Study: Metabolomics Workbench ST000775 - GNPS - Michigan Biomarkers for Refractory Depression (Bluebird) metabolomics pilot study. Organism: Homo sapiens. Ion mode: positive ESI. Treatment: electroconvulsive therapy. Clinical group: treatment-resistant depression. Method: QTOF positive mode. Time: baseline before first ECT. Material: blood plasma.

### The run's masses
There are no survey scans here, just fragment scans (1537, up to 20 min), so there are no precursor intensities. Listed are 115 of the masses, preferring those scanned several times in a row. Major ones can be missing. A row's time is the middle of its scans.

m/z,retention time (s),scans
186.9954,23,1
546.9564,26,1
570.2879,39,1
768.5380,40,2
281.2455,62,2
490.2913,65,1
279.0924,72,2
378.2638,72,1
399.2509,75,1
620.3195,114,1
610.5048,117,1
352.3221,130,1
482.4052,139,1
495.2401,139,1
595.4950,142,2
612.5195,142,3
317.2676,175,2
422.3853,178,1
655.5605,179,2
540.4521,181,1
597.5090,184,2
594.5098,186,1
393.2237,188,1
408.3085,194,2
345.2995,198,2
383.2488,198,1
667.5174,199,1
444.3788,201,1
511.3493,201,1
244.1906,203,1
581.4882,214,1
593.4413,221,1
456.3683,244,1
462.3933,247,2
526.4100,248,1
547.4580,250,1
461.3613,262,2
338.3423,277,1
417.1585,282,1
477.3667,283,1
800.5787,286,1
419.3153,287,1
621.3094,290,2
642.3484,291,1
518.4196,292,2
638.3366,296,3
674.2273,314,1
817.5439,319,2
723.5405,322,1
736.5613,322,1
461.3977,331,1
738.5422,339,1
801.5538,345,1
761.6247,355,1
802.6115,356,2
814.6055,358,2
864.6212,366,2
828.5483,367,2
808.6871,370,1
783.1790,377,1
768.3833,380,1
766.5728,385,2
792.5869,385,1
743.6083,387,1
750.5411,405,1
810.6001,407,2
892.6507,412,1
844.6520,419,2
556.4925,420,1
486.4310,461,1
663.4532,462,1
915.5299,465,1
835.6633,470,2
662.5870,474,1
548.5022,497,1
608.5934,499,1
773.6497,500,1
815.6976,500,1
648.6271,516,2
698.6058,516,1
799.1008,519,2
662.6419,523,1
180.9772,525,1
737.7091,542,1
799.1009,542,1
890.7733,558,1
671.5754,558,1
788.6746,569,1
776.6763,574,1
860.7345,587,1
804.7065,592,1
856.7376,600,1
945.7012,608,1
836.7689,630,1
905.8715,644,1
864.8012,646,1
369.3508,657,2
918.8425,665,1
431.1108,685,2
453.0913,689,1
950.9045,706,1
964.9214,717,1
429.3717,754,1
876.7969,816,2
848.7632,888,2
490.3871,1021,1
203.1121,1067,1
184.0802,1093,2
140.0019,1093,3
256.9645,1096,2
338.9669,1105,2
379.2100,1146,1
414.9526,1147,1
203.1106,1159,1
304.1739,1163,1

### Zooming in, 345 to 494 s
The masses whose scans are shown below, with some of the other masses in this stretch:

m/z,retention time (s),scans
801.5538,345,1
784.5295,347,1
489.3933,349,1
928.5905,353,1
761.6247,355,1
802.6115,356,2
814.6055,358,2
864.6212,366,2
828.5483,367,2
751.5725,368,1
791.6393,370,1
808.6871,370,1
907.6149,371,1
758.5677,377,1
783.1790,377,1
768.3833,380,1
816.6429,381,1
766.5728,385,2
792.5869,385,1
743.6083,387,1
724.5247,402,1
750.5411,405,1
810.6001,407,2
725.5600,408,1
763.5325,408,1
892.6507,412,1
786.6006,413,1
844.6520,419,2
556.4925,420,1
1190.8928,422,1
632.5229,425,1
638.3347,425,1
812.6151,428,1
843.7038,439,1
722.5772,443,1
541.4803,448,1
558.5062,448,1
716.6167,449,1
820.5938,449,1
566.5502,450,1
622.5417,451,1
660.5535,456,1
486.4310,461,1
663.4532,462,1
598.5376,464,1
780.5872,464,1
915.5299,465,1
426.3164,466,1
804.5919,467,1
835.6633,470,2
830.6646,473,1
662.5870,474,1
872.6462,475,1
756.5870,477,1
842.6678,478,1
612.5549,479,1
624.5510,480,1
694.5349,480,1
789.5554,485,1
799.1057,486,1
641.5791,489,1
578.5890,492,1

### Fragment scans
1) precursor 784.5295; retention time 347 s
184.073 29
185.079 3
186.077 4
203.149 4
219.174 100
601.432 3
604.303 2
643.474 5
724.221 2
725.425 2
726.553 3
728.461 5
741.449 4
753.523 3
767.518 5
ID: [M+H]+ of C48H69N3O6; best candidate, uncertain: Irganox 3114, CC(C)(C)c1cc(Cn2c(=O)n(Cc3cc(C(C)(C)C)c(O)c(C(C)(C)C)c3)c(=O)n(Cc3cc(C(C)(C)C)c(O)c(C(C)(C)C)c3)c2=O)cc(C(C)(C)C)c1O.
Structure candidates for C48H69N3O6 [M+H]+, most likely first:
  Irganox 3114, CC(C)(C)c1cc(Cn2c(=O)n(Cc3cc(C(C)(C)C)c(O)c(C(C)(C)C)c3)c(=O)n(Cc3cc(C(C)(C)C)c(O)c(C(C)(C)C)c3)c2=O)cc(C(C)(C)C)c1O: 0.59
  CC(C)(C)c1cc(Cn2c(=O)n(Cc3cc(C(C)(C)C)c(O)c(C(C)(C)C)c3)c(=O)n(Cc3ccc(C(C)(C)C)c(O)c3C(C)(C)C)c2=O)cc(C(C)(C)C)c1O: 0.03
  not listed: 0.38
Annotated peaks:
  219.174: C15H23O+
  728.461: C44H62N3O6+ (C4H8 lost)

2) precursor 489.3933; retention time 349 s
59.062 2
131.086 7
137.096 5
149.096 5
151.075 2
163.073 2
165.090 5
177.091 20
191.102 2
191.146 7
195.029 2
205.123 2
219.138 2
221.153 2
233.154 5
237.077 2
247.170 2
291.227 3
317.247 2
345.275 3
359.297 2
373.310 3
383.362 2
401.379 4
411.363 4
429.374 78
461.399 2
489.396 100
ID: Composition C31H53O4+; not identified further.
Annotated peaks:
  131.086: C10H11+
  137.096: C9H13O+
  149.096: C10H13O+
  177.091: C11H13O2+
  233.154: C15H21O2+
  373.310: C25H41O2+
  401.379: C28H49O+ (C3H4O3 lost)
  411.363: C29H47O+ (C2H6O3 lost)
  429.374: C29H49O2+ (C2H4O2 lost)
  489.396: precursor

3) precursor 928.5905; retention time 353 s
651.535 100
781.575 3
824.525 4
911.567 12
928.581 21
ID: Lipid: PI 40:6 (C49H83O13P, [M+NH4]+).
Annotated peaks:
  824.525: C48H75NO8P+
  911.567: C49H84O13P+ (NH3 lost)

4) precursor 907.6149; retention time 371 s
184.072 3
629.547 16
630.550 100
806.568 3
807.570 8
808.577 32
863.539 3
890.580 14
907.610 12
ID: Ion formula probably C47H89NO13P+. What was isolated is the M+1 isotope of that ion.

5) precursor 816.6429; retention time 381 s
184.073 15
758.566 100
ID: Ion formula probably C46H91NO8P+. This scan alone may not settle the call.

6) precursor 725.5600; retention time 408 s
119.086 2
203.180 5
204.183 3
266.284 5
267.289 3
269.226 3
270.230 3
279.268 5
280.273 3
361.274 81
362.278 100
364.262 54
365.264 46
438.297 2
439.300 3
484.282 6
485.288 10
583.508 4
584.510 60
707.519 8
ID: Formula candidates: C41H78N2O6P+, score 0.08.

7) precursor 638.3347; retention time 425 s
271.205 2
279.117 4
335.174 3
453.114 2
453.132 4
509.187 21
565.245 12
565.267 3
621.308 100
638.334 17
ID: Ion formula probably C33H54NO7P2+.
Structure candidates for C33H50O7P2 [M+NH4]+, most likely first:
  CC(C)(C)c1ccc(OP2OCC3(CO2)COP(=O)(Oc2ccc(C(C)(C)C)cc2C(C)(C)C)OC3)c(C(C)(C)C)c1: 0.39
  not listed: 0.61
Annotated peaks:
  509.187: C25H35O7P2+
  621.308: C33H51O7P2+ (NH3 lost)
  638.334: precursor

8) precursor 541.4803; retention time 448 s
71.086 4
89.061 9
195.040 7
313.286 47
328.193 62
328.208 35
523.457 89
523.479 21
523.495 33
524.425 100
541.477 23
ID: Composition C33H65O5+; not identified further. This ion alone may not settle the call. Some main peaks are unassigned, so the spectrum may be mixed.

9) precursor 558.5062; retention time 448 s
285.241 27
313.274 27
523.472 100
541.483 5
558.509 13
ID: Lipid: DG 14:0_16:0 (C33H64O5, [M+NH4]+). Branching and the place of the chain on the backbone are not determined.
Annotated peaks:
  313.274: C19H37O3+
  523.472: C33H63O4+ (H2O + NH3 lost)
  541.483: C33H65O5+ (NH3 lost)
  558.509: precursor

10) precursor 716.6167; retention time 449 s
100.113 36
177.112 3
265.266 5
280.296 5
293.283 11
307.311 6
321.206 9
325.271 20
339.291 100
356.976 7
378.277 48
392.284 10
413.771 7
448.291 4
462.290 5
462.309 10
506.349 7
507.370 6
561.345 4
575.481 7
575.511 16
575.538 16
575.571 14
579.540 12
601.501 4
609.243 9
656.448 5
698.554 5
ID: Ion formula probably C45H82NO5+.
Annotated peaks:
  321.206: C19H29O4+
  339.291: C21H39O3+
  378.277: C23H38O4+•
  575.538: C38H71O3+

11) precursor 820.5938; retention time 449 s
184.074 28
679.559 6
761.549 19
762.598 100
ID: Ion formula probably C46H88KNO6P+. This ion alone may not settle the call.
Annotated peaks:
  761.549: C43H81KNO5P+•
  762.598: C44H86KNO4P+ (C2H2O2 lost)

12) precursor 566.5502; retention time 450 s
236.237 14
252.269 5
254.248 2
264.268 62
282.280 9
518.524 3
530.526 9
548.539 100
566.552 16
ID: ceramide; Cer 18:1;O2/18:0; C36H71NO3; [M+H]+. Double-bond positions are not determined.
Annotated peaks:
  236.237: C16H30N+
  252.269: C17H34N+
  264.268: C18H34N+
  282.280: C18H36NO+
  548.539: C36H70NO2+ (H2O lost)
  566.552: precursor

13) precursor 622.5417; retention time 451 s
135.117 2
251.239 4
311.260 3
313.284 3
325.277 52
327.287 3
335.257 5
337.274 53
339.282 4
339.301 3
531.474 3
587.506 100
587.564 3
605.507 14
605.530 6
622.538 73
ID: Composition C38H72NO5+; not identified further.
Annotated peaks:
  335.257: C21H35O3+
  337.274: C21H37O3+
  587.506: C38H67O4+ (H2O + NH3 lost)
  622.538: precursor

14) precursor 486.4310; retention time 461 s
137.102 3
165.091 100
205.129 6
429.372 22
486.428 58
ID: Composition C32H56NO2+; not identified further.
Annotated peaks:
  165.091: C10H13O2+
  429.372: C29H49O2+ (C3H7N lost)
  486.428: precursor

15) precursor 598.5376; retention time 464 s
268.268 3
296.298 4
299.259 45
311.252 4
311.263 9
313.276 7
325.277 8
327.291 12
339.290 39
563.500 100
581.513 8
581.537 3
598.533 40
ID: Composition C36H72NO5+; not identified further.

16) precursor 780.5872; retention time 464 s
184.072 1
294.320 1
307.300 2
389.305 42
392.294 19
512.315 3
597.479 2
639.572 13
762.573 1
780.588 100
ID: A weak lead: PE O-40:5, C45H82NO7P, [M+H]+.
Annotated peaks:
  389.305: C25H41O3+
  512.315: C27H47NO6P+
  639.572: C43H75O3+
  780.588: precursor

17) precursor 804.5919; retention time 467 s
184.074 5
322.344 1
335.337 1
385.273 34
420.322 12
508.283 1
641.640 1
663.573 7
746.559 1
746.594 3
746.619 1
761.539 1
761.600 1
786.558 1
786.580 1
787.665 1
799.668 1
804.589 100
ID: Composition C47H83NO7P+; not identified further.
Annotated peaks:
  184.074: C5H15NO4P+
  420.322: C22H47NO4P+
  663.573: C45H75O3+
  786.580: C47H81NO6P+ (H2O lost)
  804.589: precursor

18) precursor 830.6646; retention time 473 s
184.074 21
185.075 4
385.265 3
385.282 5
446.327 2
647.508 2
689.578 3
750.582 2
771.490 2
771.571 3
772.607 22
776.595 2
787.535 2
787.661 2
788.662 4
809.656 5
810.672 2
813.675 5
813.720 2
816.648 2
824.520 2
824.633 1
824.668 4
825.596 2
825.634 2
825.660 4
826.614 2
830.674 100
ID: PC 39:1, C47H92NO8P, [M+H]+; phosphatidylcholine by its class-specific fragments.
Annotated peaks:
  184.074: C5H15NO4P+
  446.327: C27H44NO4+
  647.508: C36H72O7P+
  750.582: C44H81NO6P+
  787.661: C46H92O7P+ (HNCO lost)
  816.648: C46H91NO8P+ (CH2 lost)
  830.674: precursor

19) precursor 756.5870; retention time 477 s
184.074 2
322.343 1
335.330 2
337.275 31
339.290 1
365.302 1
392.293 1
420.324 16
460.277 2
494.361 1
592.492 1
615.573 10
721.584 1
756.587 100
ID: Composition C43H83NO7P+; not identified further.
Annotated peaks:
  184.074: C5H15NO4P+
  335.330: C23H43O+
  337.275: C21H37O3+
  420.324: C22H47NO4P+
  615.573: C41H75O3+
  756.587: precursor

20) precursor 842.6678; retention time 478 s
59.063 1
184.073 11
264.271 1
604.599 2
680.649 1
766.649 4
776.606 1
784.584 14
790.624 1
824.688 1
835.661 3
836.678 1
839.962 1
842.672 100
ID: Lipid PC 40:2 (C48H92NO8P, [M+H]+); chains and positions are not fixed.
Annotated peaks:
  184.073: C5H15NO4P+
  264.271: C18H34N+
  766.649: C46H89NO5P+ (C2H4O3 lost)
  784.584: C44H83NO8P+ (C4H10 lost)
  842.672: precursor

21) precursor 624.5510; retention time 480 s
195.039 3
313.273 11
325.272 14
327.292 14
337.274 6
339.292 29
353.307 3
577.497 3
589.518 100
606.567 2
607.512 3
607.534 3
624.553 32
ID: [M+NH4]+ of DG 35:2, C38H70O5 (rule-based lipid annotation).
Annotated peaks:
  313.273: C19H37O3+
  327.292: C20H39O3+
  337.274: C21H37O3+
  339.292: C21H39O3+
  589.518: C38H69O4+ (H2O + NH3 lost)
  624.553: precursor

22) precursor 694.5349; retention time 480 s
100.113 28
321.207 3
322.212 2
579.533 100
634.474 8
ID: Composition C37H77NO8P+; not identified further.

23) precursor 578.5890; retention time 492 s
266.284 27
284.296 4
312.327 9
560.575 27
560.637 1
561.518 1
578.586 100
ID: Composition C38H76NO2+; not identified further.
Annotated peaks:
  266.284: C18H36N+
  284.296: C18H38NO+
  312.327: C20H42NO+
  560.575: C38H74NO+ (H2O lost)
  578.586: precursor

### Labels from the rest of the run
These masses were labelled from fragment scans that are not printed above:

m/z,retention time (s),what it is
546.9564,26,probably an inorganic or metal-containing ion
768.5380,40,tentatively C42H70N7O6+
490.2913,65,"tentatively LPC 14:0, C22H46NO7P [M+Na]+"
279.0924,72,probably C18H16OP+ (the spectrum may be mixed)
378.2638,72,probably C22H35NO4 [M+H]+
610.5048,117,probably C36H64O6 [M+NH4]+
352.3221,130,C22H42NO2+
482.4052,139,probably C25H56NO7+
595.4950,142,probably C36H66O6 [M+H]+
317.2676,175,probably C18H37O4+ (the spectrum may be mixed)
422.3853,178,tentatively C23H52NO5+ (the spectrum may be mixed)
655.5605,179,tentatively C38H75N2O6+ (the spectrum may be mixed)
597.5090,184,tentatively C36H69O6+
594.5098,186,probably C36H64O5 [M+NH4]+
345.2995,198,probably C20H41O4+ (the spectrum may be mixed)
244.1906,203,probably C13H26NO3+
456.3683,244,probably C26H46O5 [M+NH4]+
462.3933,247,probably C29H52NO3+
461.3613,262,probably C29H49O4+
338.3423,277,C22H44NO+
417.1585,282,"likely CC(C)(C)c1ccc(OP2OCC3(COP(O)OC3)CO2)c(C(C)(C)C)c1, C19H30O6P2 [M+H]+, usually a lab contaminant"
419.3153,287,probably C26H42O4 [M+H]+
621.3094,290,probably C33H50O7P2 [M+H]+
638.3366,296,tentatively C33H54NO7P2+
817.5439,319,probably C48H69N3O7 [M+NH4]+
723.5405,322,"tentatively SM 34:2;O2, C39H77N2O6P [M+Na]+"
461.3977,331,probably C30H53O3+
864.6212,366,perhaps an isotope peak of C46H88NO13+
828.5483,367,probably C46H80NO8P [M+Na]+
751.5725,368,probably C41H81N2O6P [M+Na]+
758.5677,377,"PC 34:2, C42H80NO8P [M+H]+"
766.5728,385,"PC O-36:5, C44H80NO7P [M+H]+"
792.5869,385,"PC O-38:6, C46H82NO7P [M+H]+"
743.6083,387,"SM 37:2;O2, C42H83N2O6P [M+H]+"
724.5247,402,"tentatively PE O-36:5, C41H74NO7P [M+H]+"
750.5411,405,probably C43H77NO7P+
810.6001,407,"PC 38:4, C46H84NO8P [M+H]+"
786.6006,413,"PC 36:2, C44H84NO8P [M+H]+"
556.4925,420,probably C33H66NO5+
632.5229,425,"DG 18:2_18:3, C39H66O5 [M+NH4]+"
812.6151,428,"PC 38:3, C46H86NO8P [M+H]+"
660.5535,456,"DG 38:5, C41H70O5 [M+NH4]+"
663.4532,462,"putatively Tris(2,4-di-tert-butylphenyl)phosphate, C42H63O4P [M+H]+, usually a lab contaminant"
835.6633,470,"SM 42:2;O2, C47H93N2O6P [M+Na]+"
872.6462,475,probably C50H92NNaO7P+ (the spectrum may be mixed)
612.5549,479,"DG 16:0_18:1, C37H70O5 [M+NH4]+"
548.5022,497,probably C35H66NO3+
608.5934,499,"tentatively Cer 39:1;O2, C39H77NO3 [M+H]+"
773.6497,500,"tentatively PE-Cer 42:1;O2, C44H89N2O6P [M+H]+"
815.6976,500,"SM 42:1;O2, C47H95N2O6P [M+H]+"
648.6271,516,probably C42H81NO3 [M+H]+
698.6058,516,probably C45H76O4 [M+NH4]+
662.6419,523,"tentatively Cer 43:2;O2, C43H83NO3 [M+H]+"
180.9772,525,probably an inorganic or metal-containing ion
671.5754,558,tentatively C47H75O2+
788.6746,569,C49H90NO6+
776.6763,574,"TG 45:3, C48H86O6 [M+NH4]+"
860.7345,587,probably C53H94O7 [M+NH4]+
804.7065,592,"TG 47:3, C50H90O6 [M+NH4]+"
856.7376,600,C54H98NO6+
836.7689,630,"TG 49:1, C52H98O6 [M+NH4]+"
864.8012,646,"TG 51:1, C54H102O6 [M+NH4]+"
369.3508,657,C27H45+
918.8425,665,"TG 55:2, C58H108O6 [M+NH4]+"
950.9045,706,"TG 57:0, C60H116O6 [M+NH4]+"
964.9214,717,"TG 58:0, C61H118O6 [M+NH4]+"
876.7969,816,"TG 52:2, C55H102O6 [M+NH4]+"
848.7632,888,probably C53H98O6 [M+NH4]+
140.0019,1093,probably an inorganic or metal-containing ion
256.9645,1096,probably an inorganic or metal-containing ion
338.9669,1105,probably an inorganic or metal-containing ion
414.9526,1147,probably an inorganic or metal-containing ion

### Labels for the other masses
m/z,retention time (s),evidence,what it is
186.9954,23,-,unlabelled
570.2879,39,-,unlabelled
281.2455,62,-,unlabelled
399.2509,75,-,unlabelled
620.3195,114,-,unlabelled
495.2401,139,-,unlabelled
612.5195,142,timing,probably [M+NH4]+ of the molecule that gives 595.4950 (C36H66O6)
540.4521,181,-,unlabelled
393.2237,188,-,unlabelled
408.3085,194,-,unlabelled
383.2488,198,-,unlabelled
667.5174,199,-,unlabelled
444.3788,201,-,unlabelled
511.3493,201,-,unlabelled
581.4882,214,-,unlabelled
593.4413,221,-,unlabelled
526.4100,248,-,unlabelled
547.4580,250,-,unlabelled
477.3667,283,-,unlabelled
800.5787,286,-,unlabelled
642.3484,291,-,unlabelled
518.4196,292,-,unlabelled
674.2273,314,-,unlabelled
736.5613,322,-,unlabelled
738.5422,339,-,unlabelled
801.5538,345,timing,"probably [M+NH4]+ of the molecule that gives 784.5295 (tentatively Irganox 3114), usually a lab contaminant"
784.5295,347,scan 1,"tentatively Irganox 3114, C48H69N3O6 [M+H]+, usually a lab contaminant"
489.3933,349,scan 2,C31H53O4+
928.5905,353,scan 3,"PI 40:6, C49H83O13P [M+NH4]+"
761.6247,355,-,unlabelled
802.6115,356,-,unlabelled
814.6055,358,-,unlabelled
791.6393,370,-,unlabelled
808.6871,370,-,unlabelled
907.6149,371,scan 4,perhaps an isotope peak of C47H89NO13P+
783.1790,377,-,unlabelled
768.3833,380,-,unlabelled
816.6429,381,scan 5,tentatively C46H91NO8P+
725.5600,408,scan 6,unlabelled
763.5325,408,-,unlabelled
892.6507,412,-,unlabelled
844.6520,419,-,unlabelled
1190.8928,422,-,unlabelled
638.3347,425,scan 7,tentatively C33H54NO7P2+
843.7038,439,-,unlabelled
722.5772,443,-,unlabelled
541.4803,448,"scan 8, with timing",probably [M+H]+ of the molecule that gives 558.5062 (DG 14:0_16:0)
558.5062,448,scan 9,"DG 14:0_16:0, C33H64O5 [M+NH4]+"
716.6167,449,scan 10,tentatively C45H82NO5+
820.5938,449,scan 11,tentatively C46H88KNO6P+
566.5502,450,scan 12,"Cer 18:1;O2/18:0, C36H71NO3 [M+H]+"
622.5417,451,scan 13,C38H72NO5+
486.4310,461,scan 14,C32H56NO2+
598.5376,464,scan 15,probably C36H72NO5+
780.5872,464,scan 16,"tentatively PE O-40:5, C45H82NO7P [M+H]+"
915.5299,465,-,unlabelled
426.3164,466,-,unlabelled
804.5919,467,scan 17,C47H83NO7P+
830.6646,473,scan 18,"PC 39:1, C47H92NO8P [M+H]+"
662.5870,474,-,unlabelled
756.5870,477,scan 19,C43H83NO7P+
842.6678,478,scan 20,"PC 40:2, C48H92NO8P [M+H]+"
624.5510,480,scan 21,"DG 35:2, C38H70O5 [M+NH4]+"
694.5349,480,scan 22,probably C37H77NO8P+
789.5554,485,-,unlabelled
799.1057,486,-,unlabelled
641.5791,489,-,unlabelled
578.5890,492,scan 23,C38H76NO2+
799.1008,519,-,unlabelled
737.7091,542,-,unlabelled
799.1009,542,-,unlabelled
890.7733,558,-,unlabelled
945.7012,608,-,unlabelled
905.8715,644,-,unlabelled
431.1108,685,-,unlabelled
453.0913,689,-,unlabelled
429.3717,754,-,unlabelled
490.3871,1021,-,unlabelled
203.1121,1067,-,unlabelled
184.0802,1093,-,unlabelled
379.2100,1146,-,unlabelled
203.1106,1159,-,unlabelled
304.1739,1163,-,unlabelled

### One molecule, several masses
- At 142 s, 2 masses probably come from one molecule, C36H66O6: 595.4950 [M+H]+ and 612.5195 [M+NH4]+.
- At 347 s, 2 masses probably come from one molecule, tentatively Irganox 3114 (C48H69N3O6), usually a lab contaminant: 784.5295 [M+H]+ and 801.5538 [M+NH4]+.
- At 448 s, 2 masses probably come from one molecule, DG 14:0_16:0 (C33H64O5): 558.5062 [M+NH4]+ and 541.4803 [M+H]+.